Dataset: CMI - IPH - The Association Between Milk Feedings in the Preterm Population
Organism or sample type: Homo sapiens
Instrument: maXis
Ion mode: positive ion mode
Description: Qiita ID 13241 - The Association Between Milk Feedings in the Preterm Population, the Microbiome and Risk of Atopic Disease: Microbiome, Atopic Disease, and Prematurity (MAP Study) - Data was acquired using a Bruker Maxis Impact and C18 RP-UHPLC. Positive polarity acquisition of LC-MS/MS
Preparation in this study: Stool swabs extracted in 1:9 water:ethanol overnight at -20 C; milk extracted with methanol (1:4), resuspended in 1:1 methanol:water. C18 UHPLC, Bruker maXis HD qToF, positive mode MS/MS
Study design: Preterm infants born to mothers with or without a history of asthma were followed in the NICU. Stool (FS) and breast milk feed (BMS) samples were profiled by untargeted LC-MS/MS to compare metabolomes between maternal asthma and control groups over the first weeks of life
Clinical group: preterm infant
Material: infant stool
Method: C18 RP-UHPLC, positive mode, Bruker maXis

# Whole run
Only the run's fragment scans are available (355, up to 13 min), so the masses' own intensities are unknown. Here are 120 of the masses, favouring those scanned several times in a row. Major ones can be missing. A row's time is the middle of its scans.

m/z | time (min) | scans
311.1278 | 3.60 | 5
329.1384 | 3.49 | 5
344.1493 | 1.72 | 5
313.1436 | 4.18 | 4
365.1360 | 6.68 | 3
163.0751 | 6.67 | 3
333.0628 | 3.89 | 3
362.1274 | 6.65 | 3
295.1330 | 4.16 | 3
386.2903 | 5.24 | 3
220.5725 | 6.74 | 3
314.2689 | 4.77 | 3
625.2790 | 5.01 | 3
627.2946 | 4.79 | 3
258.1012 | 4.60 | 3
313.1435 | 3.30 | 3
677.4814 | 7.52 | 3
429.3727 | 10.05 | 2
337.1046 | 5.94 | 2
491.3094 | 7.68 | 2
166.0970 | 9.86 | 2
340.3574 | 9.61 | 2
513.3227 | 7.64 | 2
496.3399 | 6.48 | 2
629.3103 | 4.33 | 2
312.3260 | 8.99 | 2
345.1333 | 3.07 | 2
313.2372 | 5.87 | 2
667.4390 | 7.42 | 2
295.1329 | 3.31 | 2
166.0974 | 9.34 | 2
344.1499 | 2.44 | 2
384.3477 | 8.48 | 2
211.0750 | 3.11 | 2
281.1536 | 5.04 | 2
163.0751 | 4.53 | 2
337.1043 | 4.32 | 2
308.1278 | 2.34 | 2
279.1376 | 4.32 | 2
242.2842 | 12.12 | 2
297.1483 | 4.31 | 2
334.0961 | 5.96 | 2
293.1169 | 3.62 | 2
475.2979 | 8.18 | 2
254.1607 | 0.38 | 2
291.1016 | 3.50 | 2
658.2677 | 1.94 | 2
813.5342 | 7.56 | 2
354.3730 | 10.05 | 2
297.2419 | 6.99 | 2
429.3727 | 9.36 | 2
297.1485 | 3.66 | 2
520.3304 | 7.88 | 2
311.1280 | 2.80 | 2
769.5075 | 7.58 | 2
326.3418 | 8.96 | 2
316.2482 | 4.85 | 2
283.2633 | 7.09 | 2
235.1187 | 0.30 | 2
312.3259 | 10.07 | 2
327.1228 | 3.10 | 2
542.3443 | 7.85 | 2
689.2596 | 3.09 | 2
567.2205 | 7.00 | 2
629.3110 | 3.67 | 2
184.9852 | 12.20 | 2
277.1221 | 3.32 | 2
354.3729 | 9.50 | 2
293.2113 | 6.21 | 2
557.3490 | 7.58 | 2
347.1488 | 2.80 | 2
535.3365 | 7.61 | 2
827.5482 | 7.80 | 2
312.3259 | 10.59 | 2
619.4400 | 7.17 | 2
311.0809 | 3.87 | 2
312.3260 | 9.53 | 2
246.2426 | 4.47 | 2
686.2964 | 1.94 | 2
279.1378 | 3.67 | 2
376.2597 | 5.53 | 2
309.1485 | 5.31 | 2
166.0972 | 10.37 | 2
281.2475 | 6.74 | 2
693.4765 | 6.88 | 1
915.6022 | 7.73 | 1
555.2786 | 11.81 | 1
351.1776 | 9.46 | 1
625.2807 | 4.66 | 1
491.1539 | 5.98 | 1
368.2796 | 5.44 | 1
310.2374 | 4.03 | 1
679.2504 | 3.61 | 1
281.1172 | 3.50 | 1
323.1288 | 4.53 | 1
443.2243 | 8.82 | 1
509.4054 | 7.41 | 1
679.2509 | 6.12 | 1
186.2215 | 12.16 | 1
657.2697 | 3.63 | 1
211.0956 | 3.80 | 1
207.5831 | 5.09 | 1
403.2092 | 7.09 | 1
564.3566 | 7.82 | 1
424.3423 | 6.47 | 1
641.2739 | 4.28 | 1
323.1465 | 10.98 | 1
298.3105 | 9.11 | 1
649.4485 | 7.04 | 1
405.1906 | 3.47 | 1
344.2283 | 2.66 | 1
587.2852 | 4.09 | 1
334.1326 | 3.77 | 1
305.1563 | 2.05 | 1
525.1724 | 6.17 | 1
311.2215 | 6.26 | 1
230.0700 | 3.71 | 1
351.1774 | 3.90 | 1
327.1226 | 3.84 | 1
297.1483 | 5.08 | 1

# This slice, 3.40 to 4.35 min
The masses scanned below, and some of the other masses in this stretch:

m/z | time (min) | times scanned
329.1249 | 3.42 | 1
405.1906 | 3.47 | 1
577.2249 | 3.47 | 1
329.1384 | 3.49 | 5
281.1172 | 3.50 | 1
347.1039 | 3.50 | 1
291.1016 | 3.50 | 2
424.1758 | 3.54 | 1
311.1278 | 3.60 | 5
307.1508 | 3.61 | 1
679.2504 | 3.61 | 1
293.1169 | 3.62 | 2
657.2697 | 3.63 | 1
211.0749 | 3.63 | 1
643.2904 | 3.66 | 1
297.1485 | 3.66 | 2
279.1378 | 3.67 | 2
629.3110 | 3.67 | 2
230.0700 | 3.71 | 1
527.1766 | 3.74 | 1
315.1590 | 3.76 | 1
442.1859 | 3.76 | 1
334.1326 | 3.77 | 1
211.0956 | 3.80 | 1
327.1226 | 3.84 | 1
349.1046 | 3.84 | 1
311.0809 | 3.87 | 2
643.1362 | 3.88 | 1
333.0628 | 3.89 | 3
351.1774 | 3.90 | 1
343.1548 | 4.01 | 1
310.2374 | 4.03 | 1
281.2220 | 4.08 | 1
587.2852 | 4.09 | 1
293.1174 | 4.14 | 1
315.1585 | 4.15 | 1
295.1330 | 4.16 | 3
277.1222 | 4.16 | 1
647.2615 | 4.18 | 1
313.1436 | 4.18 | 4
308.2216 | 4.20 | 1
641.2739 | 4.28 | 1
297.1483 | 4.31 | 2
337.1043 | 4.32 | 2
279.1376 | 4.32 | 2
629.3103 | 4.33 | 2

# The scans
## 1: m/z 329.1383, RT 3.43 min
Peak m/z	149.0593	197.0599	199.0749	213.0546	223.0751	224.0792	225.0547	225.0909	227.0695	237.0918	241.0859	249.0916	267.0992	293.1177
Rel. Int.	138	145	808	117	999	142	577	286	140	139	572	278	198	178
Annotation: Ion formula C19H21O5+; adduct and structure open.
Peak formulas, by exact mass:
  149.0593: C9H9O2+
  197.0599: C13H9O2+
  199.0749: C13H11O2+
  213.0546: C13H9O3+
  223.0751: C15H11O2+
  225.0547: C14H9O3+
  225.0909: C15H13O2+
  227.0695: C14H11O3+
  237.0918: C16H13O2+
  241.0859: C15H13O3+
  249.0916: C17H13O2+
  293.1177: C19H17O3+

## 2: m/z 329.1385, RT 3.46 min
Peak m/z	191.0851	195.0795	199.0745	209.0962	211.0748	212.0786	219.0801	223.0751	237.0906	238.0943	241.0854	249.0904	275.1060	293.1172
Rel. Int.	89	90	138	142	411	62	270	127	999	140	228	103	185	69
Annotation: Ion formula C19H21O5+; adduct and structure open.
Peak formulas, by exact mass:
  191.0851: C15H11+
  195.0795: C14H11O+
  199.0745: C13H11O2+
  209.0962: C15H13O+
  211.0748: C14H11O2+
  219.0801: C16H11O+
  223.0751: C15H11O2+
  237.0906: C16H13O2+
  241.0854: C15H13O3+
  249.0904: C17H13O2+
  275.1060: C19H15O2+
  293.1172: C19H17O3+

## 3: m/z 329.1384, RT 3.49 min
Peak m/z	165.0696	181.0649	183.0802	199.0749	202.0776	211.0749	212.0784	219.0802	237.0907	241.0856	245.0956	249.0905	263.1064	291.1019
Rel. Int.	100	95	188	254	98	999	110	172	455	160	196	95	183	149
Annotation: Likely formula C19H20O5 ([M+H]+, ion C19H21O5+).
Possible structures for C19H20O5 [M+H]+ (probability):
  0.12 O=C1CCc2ccc(O)c(c2)-c2cc(ccc2O)CC(O)C(O)C1
  0.08 Casuarinondiol, O=C1CCC(O)Cc2ccc(O)c(c2)-c2cc(ccc2O)CC1O
  0.06 O=C1CCc2ccc(O)c(c2)-c2cc(ccc2O)CC(O)CC1O
  0.74 other
Peak formulas, by exact mass:
  165.0696: C13H9+
  181.0649: C13H9O+
  183.0802: C13H11O+
  199.0749: C13H11O2+
  211.0749: C14H11O2+
  219.0802: C16H11O+
  237.0907: C16H13O2+
  241.0856: C15H13O3+
  245.0956: C18H13O+
  249.0905: C17H13O2+
  263.1064: C18H15O2+

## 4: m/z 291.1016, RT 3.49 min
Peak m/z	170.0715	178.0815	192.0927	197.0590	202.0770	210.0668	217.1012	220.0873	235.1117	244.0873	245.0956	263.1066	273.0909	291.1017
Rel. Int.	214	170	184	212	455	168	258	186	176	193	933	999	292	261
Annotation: Ion formula C19H15O3+; adduct and structure open.
Peak formulas, by exact mass:
  192.0927: C15H12+•
  197.0590: C13H9O2+
  202.0770: C16H10+•
  210.0668: C14H10O2+•
  217.1012: C17H13+
  220.0873: C16H12O+•
  235.1117: C17H15O+
  244.0873: C18H12O+•
  245.0956: C18H13O+
  263.1066: C18H15O2+
  273.0909: C19H13O2+
  291.1017: precursor

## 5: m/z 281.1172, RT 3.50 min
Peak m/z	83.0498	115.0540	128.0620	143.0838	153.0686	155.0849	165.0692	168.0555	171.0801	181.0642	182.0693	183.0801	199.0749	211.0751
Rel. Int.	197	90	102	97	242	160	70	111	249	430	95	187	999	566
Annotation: Ion formula C18H17O3+; adduct and structure open.
Peak formulas, by exact mass:
  83.0498: C5H7O+
  115.0540: C9H7+
  128.0620: C10H8+•
  155.0849: C12H11+
  165.0692: C13H9+
  171.0801: C12H11O+
  181.0642: C13H9O+
  183.0801: C13H11O+
  199.0749: C13H11O2+
  211.0751: C14H11O2+

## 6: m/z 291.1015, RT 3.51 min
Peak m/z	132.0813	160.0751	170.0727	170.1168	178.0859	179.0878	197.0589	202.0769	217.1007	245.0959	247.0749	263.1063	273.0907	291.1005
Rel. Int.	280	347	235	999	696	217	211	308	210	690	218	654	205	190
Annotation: Ion formula probably C19H15O3+.
Peak formulas, by exact mass:
  170.0727: C12H10O+•
  197.0589: C13H9O2+
  202.0769: C16H10+•
  217.1007: C17H13+
  245.0959: C18H13O+
  247.0749: C17H11O2+
  263.1063: C18H15O2+
  273.0907: C19H13O2+
  291.1005: precursor

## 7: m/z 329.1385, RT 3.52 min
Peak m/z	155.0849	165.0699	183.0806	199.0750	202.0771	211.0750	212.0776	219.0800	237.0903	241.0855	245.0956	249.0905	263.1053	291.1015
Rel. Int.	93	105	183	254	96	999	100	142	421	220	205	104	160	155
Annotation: Likely formula C19H20O5 ([M+H]+, ion C19H21O5+).
Possible structures for C19H20O5 [M+H]+ (probability):
  0.12 O=C1CCc2ccc(O)c(c2)-c2cc(ccc2O)CC(O)C(O)C1
  0.08 Casuarinondiol, O=C1CCC(O)Cc2ccc(O)c(c2)-c2cc(ccc2O)CC1O
  0.06 O=C1CCc2ccc(O)c(c2)-c2cc(ccc2O)CC(O)CC1O
  0.74 other
Peak formulas, by exact mass:
  155.0849: C12H11+
  165.0699: C13H9+
  183.0806: C13H11O+
  199.0750: C13H11O2+
  211.0750: C14H11O2+
  219.0800: C16H11O+
  237.0903: C16H13O2+
  241.0855: C15H13O3+
  245.0956: C18H13O+
  249.0905: C17H13O2+

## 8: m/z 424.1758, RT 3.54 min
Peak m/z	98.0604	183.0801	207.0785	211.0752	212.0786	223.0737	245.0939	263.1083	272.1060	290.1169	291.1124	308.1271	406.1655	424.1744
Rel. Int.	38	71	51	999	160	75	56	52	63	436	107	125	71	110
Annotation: Ion formula probably C24H26NO6+.
Peak formulas, by exact mass:
  183.0801: C13H11O+
  211.0752: C14H11O2+
  272.1060: C19H14NO+
  290.1169: C19H16NO2+
  308.1271: C19H18NO3+
  406.1655: C24H24NO5+
  424.1744: precursor

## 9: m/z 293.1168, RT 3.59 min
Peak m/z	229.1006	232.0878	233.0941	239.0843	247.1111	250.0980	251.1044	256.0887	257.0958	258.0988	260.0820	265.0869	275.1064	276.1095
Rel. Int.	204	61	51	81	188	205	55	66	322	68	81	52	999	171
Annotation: Ion formula C19H17O3+; adduct and structure open.
Peak formulas, by exact mass:
  229.1006: C18H13+
  247.1111: C18H15O+
  250.0980: C17H14O2+•
  257.0958: C19H13O+
  265.0869: C17H13O3+
  275.1064: C19H15O2+

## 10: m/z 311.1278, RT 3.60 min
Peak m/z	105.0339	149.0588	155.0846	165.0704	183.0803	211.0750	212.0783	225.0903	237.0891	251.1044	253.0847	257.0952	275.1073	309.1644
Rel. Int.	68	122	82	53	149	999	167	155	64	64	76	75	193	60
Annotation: Ion formula C19H19O4+; adduct and structure open. Another ion of the same compound would help confirm this.
Peak formulas, by exact mass:
  105.0339: C7H5O+
  149.0588: C9H9O2+
  155.0846: C12H11+
  165.0704: C13H9+
  183.0803: C13H11O+
  211.0750: C14H11O2+
  225.0903: C15H13O2+
  257.0952: C19H13O+
  275.1073: C19H15O2+

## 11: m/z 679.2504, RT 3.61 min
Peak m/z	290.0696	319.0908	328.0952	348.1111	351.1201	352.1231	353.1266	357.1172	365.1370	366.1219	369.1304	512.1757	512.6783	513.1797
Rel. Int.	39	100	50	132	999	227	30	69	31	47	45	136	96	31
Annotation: Likely formula C19H20O5 ([2M+Na]+, ion C38H40NaO10+). Another ion of the same compound would help confirm this.
Peak formulas, by exact mass:
  348.1111: C23H17NaO2+•
  351.1201: C19H20NaO5+
  357.1172: C16H21O9+
  369.1304: C19H22NaO6+

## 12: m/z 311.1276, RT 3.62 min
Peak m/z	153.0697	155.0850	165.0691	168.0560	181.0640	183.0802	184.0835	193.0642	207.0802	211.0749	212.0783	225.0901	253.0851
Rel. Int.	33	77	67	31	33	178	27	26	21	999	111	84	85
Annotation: Appears at about the same time as scan 11, and together they fit one molecule, C19H20O5, as [2M+Na]+ there and [M+H-H2O]+ here. The ion is then C19H19O4+.
Possible structures for C19H18O4 [M+H]+ (probability):
  0.07 O=C1CCc2ccc(O)c(c2)-c2cc(ccc2O)CCC(=O)C1 (in silico)
  0.06 O=C1C=CC(O)Cc2ccc(O)c(c2)-c2cc(ccc2O)CC1
  0.87 other
Peak formulas, by exact mass:
  155.0850: C12H11+
  165.0691: C13H9+
  183.0802: C13H11O+
  211.0749: C14H11O2+
  225.0901: C15H13O2+
  253.0851: C16H13O3+

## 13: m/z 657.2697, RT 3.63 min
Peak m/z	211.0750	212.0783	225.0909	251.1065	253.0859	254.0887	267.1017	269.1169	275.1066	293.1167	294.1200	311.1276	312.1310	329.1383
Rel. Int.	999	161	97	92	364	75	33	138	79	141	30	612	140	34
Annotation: Appears at about the same time as scan 11, and together they fit one molecule, C19H20O5, as [2M+Na]+ there and [2M+H]+ here. That would make the ion C38H41O10+.
Peak formulas, by exact mass:
  211.0750: C14H11O2+
  225.0909: C15H13O2+
  251.1065: C17H15O2+
  253.0859: C16H13O3+
  269.1169: C17H17O3+
  275.1066: C19H15O2+
  293.1167: C19H17O3+
  311.1276: C19H19O4+

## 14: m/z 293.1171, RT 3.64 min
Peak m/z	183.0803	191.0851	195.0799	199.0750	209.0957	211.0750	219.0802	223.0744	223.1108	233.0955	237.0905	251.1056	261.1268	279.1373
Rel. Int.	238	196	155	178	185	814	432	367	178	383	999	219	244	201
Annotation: Elutes with scan 11, and the two masses fit one molecule, C19H20O5, as [2M+Na]+ there and [M+H-2H2O]+ here. The ion is then C19H17O3+.
Peak formulas, by exact mass:
  183.0803: C13H11O+
  191.0851: C15H11+
  195.0799: C14H11O+
  199.0750: C13H11O2+
  209.0957: C15H13O+
  211.0750: C14H11O2+
  219.0802: C16H11O+
  223.0744: C15H11O2+
  223.1108: C16H15O+
  233.0955: C17H13O+
  237.0905: C16H13O2+

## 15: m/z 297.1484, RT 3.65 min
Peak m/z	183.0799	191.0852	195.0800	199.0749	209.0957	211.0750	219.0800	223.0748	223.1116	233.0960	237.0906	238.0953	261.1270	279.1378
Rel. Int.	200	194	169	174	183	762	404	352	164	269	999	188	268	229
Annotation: Ion formula C19H21O3+; adduct and structure open.
Peak formulas, by exact mass:
  183.0799: C13H11O+
  191.0852: C15H11+
  195.0800: C14H11O+
  199.0749: C13H11O2+
  209.0957: C15H13O+
  211.0750: C14H11O2+
  219.0800: C16H11O+
  223.0748: C15H11O2+
  223.1116: C16H15O+
  233.0960: C17H13O+
  237.0906: C16H13O2+
  261.1270: C19H17O+
  279.1378: C19H19O2+

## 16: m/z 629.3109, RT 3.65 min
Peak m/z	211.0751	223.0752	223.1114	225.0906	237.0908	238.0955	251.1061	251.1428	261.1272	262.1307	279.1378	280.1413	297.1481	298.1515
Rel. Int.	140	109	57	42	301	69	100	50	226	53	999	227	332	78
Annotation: Ion formula C38H45O8+; adduct and structure open.
Peak formulas, by exact mass:
  211.0751: C14H11O2+
  223.0752: C15H11O2+
  223.1114: C16H15O+
  225.0906: C15H13O2+
  237.0908: C16H13O2+
  251.1061: C17H15O2+
  251.1428: C18H19O+
  261.1272: C19H17O+
  279.1378: C19H19O2+
  297.1481: C19H21O3+

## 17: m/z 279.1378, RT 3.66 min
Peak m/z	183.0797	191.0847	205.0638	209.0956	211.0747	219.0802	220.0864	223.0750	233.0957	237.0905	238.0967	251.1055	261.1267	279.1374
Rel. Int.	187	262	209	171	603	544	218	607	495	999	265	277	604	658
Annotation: Ion formula C19H19O2+; adduct and structure open.
Peak formulas, by exact mass:
  183.0797: C13H11O+
  191.0847: C15H11+
  205.0638: C15H9O+
  209.0956: C15H13O+
  211.0747: C14H11O2+
  219.0802: C16H11O+
  223.0750: C15H11O2+
  233.0957: C17H13O+
  237.0905: C16H13O2+
  261.1267: C19H17O+
  279.1374: precursor

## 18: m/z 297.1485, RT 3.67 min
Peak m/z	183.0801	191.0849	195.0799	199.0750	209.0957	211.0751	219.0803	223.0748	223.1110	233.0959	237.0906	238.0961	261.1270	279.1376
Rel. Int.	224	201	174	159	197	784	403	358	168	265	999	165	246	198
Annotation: Ion formula C19H21O3+; adduct and structure open.
Peak formulas, by exact mass:
  183.0801: C13H11O+
  191.0849: C15H11+
  195.0799: C14H11O+
  199.0750: C13H11O2+
  209.0957: C15H13O+
  211.0751: C14H11O2+
  219.0803: C16H11O+
  223.0748: C15H11O2+
  223.1110: C16H15O+
  233.0959: C17H13O+
  237.0906: C16H13O2+
  261.1270: C19H17O+
  279.1376: C19H19O2+

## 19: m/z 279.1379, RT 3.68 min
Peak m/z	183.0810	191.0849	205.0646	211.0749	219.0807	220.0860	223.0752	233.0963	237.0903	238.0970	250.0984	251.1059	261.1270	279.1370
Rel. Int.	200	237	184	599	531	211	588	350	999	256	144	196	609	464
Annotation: Ion formula C19H19O2+; adduct and structure open.
Peak formulas, by exact mass:
  183.0810: C13H11O+
  191.0849: C15H11+
  205.0646: C15H9O+
  211.0749: C14H11O2+
  219.0807: C16H11O+
  223.0752: C15H11O2+
  233.0963: C17H13O+
  237.0903: C16H13O2+
  250.0984: C17H14O2+•
  251.1059: C17H15O2+
  261.1270: C19H17O+
  279.1370: precursor

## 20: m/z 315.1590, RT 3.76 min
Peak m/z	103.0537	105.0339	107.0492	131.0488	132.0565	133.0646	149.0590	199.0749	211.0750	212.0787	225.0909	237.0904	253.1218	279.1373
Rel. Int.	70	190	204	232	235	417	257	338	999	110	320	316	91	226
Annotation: Ion formula C19H23O4+; adduct and structure open.
Peak formulas, by exact mass:
  103.0537: C8H7+
  105.0339: C7H5O+
  107.0492: C7H7O+
  131.0488: C9H7O+
  132.0565: C9H8O+•
  133.0646: C9H9O+
  149.0590: C9H9O2+
  199.0749: C13H11O2+
  211.0750: C14H11O2+
  225.0909: C15H13O2+
  237.0904: C16H13O2+
  253.1218: C17H17O2+
  279.1373: C19H19O2+

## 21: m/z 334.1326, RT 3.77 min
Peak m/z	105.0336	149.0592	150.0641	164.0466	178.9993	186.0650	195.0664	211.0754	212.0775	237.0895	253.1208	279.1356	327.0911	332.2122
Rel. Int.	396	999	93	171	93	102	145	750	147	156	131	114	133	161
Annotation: No confident match or formula.

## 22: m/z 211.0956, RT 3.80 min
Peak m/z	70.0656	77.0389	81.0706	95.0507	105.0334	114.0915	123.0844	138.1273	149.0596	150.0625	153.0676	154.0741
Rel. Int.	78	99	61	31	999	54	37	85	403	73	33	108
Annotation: [M+H]+ of C11H14O4; a weak lead is 2-(2-Hydroxyethoxy)ethyl benzoate, O=C(OCCOCCO)c1ccccc1 or something close to it. Likely class: Benzene and substituted derivatives.
Possible structures for C11H14O4 [M+H]+ (probability):
  0.42 2-(2-Hydroxyethoxy)ethyl benzoate, O=C(OCCOCCO)c1ccccc1
  0.58 other
Peak formulas, by exact mass:
  77.0389: C6H5+
  81.0706: C6H9+
  105.0334: C7H5O+
  149.0596: C9H9O2+

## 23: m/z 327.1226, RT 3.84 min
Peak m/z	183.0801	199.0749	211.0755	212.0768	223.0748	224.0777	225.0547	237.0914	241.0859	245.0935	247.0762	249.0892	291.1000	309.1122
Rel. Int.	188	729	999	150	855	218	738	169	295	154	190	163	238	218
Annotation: Ion formula C19H19O5+; adduct and structure open.
Peak formulas, by exact mass:
  183.0801: C13H11O+
  199.0749: C13H11O2+
  211.0755: C14H11O2+
  223.0748: C15H11O2+
  225.0547: C14H9O3+
  237.0914: C16H13O2+
  241.0859: C15H13O3+
  247.0762: C17H11O2+
  309.1122: C19H17O4+

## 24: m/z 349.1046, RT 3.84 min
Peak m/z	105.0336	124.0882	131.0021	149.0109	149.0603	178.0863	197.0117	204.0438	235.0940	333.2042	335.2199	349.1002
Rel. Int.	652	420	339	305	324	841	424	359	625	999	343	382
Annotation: Ion formula C19H18NaO5+; adduct and structure open. Another ion of the same compound would help confirm this.

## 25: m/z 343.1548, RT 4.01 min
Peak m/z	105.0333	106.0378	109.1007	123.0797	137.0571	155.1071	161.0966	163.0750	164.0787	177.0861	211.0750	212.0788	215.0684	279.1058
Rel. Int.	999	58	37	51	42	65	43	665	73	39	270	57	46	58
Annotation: Ion formula C20H23O5+; adduct and structure open. Likely class: Benzene and substituted derivatives.
Peak formulas, by exact mass:
  105.0333: C7H5O+
  123.0797: C8H11O+
  155.1071: C9H15O2+
  161.0966: C11H13O+
  163.0750: C10H11O2+
  211.0750: C14H11O2+

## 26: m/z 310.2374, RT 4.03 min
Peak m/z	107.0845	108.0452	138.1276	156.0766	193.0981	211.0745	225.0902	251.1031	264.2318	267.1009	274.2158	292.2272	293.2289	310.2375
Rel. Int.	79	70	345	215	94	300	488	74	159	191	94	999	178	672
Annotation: Ion formula C18H32NO3+; adduct and structure open.
Peak formulas, by exact mass:
  107.0845: C8H11+
  108.0452: C6H6NO+
  138.1276: C9H16N+
  264.2318: C17H30NO+
  274.2158: C18H28NO+
  292.2272: C18H30NO2+
  310.2375: precursor

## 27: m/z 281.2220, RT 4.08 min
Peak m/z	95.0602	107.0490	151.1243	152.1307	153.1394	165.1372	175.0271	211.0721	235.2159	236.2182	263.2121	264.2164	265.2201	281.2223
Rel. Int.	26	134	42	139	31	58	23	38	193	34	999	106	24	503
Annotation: Likely formula C16H28N2O2 ([M+H]+, ion C16H29N2O2+).
Peak formulas, by exact mass:
  107.0490: C7H7O+
  235.2159: C15H27N2+
  263.2121: C16H27N2O+
  281.2223: precursor

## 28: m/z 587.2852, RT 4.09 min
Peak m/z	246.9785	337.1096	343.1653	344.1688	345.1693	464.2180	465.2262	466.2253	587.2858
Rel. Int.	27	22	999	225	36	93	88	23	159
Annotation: Likely formula C33H38N4O6 ([M+H]+, ion C33H39N4O6+). Likely class: Tetrapyrroles and derivatives.
Possible structures for C33H38N4O6 [M+H]+ (probability):
  0.13 C=CC1=C(C)C(Cc2[nH]c(C=C3N=C(CC4NC(=O)C(C)=C4C=C)C(C)=C3CCC(=O)O)c(CCC(=O)O)c2C)NC1=O (in silico)
  0.87 other
Peak formulas, by exact mass:
  343.1653: C19H23N2O4+
  464.2180: C26H30N3O5+
  465.2262: C28H33O6+
  587.2858: precursor

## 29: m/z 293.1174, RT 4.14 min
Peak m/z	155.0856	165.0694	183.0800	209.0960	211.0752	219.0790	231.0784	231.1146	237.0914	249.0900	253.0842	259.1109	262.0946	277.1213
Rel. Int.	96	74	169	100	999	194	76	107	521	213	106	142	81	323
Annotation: Likely formula C19H16O3 ([M+H]+, ion C19H17O3+).
Peak formulas, by exact mass:
  155.0856: C12H11+
  165.0694: C13H9+
  183.0800: C13H11O+
  209.0960: C15H13O+
  211.0752: C14H11O2+
  237.0914: C16H13O2+

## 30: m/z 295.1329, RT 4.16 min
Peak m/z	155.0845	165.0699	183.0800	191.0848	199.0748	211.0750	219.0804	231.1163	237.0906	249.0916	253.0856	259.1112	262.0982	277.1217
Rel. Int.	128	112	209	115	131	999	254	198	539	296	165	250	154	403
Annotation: Ion formula C19H19O3+; adduct and structure open.
Peak formulas, by exact mass:
  155.0845: C12H11+
  165.0699: C13H9+
  183.0800: C13H11O+
  191.0848: C15H11+
  199.0748: C13H11O2+
  211.0750: C14H11O2+
  219.0804: C16H11O+
  231.1163: C18H15+
  237.0906: C16H13O2+
  249.0916: C17H13O2+
  253.0856: C16H13O3+
  259.1112: C19H15O+
  262.0982: C18H14O2+•
  277.1217: C19H17O2+

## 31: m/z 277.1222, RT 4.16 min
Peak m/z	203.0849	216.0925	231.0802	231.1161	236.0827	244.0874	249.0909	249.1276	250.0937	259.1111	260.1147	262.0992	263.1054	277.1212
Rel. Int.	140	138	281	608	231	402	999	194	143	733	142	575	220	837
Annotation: Ion formula C19H17O2+; adduct and structure open.
Peak formulas, by exact mass:
  203.0849: C16H11+
  216.0925: C17H12+•
  231.0802: C17H11O+
  231.1161: C18H15+
  236.0827: C16H12O2+•
  244.0874: C18H12O+•
  249.0909: C17H13O2+
  249.1276: C18H17O+
  259.1111: C19H15O+
  262.0992: C18H14O2+•
  277.1212: precursor

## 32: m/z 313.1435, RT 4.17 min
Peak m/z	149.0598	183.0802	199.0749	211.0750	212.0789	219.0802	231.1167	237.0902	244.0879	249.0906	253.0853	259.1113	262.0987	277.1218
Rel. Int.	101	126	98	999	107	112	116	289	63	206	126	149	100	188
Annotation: Ion formula C19H21O4+; adduct and structure open.
Peak formulas, by exact mass:
  149.0598: C9H9O2+
  183.0802: C13H11O+
  199.0749: C13H11O2+
  211.0750: C14H11O2+
  219.0802: C16H11O+
  231.1167: C18H15+
  237.0902: C16H13O2+
  249.0906: C17H13O2+
  253.0853: C16H13O3+
  259.1113: C19H15O+
  277.1218: C19H17O2+

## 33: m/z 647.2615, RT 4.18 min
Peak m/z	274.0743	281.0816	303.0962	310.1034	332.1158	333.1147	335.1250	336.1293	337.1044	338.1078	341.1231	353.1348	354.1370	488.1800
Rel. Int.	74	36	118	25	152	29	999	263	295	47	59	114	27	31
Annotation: Ion formula C38H40NaO8+; adduct and structure open.
Peak formulas, by exact mass:
  335.1250: C19H20NaO4+
  337.1044: C18H18NaO5+
  341.1231: C16H21O8+

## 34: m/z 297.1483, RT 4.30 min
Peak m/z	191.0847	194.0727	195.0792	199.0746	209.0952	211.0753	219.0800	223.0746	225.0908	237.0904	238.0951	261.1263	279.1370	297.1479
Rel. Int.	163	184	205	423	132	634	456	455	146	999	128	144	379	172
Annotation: Likely formula C19H20O3 ([M+H]+, ion C19H21O3+).
Peak formulas, by exact mass:
  191.0847: C15H11+
  194.0727: C14H10O+•
  199.0746: C13H11O2+
  209.0952: C15H13O+
  211.0753: C14H11O2+
  219.0800: C16H11O+
  223.0746: C15H11O2+
  225.0908: C15H13O2+
  237.0904: C16H13O2+
  279.1370: C19H19O2+
  297.1479: precursor

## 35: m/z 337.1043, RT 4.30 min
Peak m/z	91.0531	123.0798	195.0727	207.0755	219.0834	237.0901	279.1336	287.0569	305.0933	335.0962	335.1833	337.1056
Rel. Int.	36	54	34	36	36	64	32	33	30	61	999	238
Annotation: Ion formula C18H18NaO5+; adduct and structure open. Another ion of the same compound would help confirm this. Much of the strong signal is not assigned to this ion.

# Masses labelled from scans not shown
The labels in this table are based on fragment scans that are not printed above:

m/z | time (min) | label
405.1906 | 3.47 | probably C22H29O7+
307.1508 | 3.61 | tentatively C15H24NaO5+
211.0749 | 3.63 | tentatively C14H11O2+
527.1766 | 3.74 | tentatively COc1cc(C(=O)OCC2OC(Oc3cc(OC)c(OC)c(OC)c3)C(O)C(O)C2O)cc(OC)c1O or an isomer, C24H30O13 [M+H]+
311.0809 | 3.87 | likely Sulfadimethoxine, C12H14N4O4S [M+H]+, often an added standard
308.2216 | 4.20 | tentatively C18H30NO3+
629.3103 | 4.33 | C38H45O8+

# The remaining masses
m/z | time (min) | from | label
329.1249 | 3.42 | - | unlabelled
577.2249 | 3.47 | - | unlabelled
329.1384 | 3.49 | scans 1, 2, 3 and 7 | probably C19H20O5 [M+H]+
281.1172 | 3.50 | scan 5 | C18H17O3+
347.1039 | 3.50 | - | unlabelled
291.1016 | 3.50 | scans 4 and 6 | C19H15O3+
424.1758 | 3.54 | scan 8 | tentatively C24H26NO6+
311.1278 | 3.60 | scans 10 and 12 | probably C19H18O4 [M+H]+
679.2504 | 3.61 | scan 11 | probably C19H20O5 [2M+Na]+
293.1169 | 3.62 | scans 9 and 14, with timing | probably [M+H-H2O]+ of the molecule that gives 311.1278 (C19H18O4)
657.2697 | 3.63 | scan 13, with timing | probably [2M+H]+ of the molecule that gives 679.2504 (C19H20O5)
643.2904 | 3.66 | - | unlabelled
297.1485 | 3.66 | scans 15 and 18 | C19H21O3+
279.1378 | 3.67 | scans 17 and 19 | C19H19O2+
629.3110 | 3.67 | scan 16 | C38H45O8+
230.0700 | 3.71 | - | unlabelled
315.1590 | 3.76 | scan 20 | C19H23O4+
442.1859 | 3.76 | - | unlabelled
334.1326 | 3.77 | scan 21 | unlabelled
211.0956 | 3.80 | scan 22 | tentatively 2-(2-Hydroxyethoxy)ethyl benzoate or an isomer, C11H14O4 [M+H]+, usually a lab contaminant
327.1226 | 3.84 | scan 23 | C19H19O5+
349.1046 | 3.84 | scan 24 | probably C19H18NaO5+
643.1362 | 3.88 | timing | probably [2M+Na]+ of the molecule that gives 311.0809 (likely Sulfadimethoxine), often an added standard
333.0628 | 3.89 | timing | probably [M+Na]+ of the molecule that gives 311.0809 (likely Sulfadimethoxine), often an added standard
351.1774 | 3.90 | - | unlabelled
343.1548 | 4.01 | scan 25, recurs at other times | C20H23O5+ (perhaps background, or a peak's tail)
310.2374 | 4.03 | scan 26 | C18H32NO3+
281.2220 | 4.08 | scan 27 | probably C16H28N2O2 [M+H]+
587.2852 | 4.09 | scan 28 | probably C33H38N4O6 [M+H]+
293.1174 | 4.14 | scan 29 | probably C19H16O3 [M+H]+
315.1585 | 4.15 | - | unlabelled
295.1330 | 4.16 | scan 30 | C19H19O3+
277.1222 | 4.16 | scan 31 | C19H17O2+
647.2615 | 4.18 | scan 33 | C38H40NaO8+
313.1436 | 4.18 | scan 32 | C19H21O4+
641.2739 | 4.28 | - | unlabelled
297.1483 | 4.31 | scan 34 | probably C19H20O3 [M+H]+
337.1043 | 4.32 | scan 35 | probably C18H18NaO5+ (the spectrum may be mixed)
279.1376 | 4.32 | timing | probably [M+H-H2O]+ of the molecule that gives 297.1483 (C19H20O3)

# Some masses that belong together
- At 3.60 min, 2 masses probably come from one molecule, C19H18O4: 311.1278 [M+H]+ and 293.1169 [M+H-H2O]+.
- At 3.61 min, 2 masses probably come from one molecule, C19H20O5: 679.2504 [2M+Na]+ and 657.2697 [2M+H]+.
- At 3.87 min, 3 masses probably come from one molecule, likely Sulfadimethoxine (C12H14N4O4S), often an added standard: 311.0809 [M+H]+, 333.0628 [M+Na]+ and 643.1362 [2M+Na]+.
- At 4.31 min, 2 masses probably come from one molecule, C19H20O3: 297.1483 [M+H]+ and 279.1376 [M+H-H2O]+.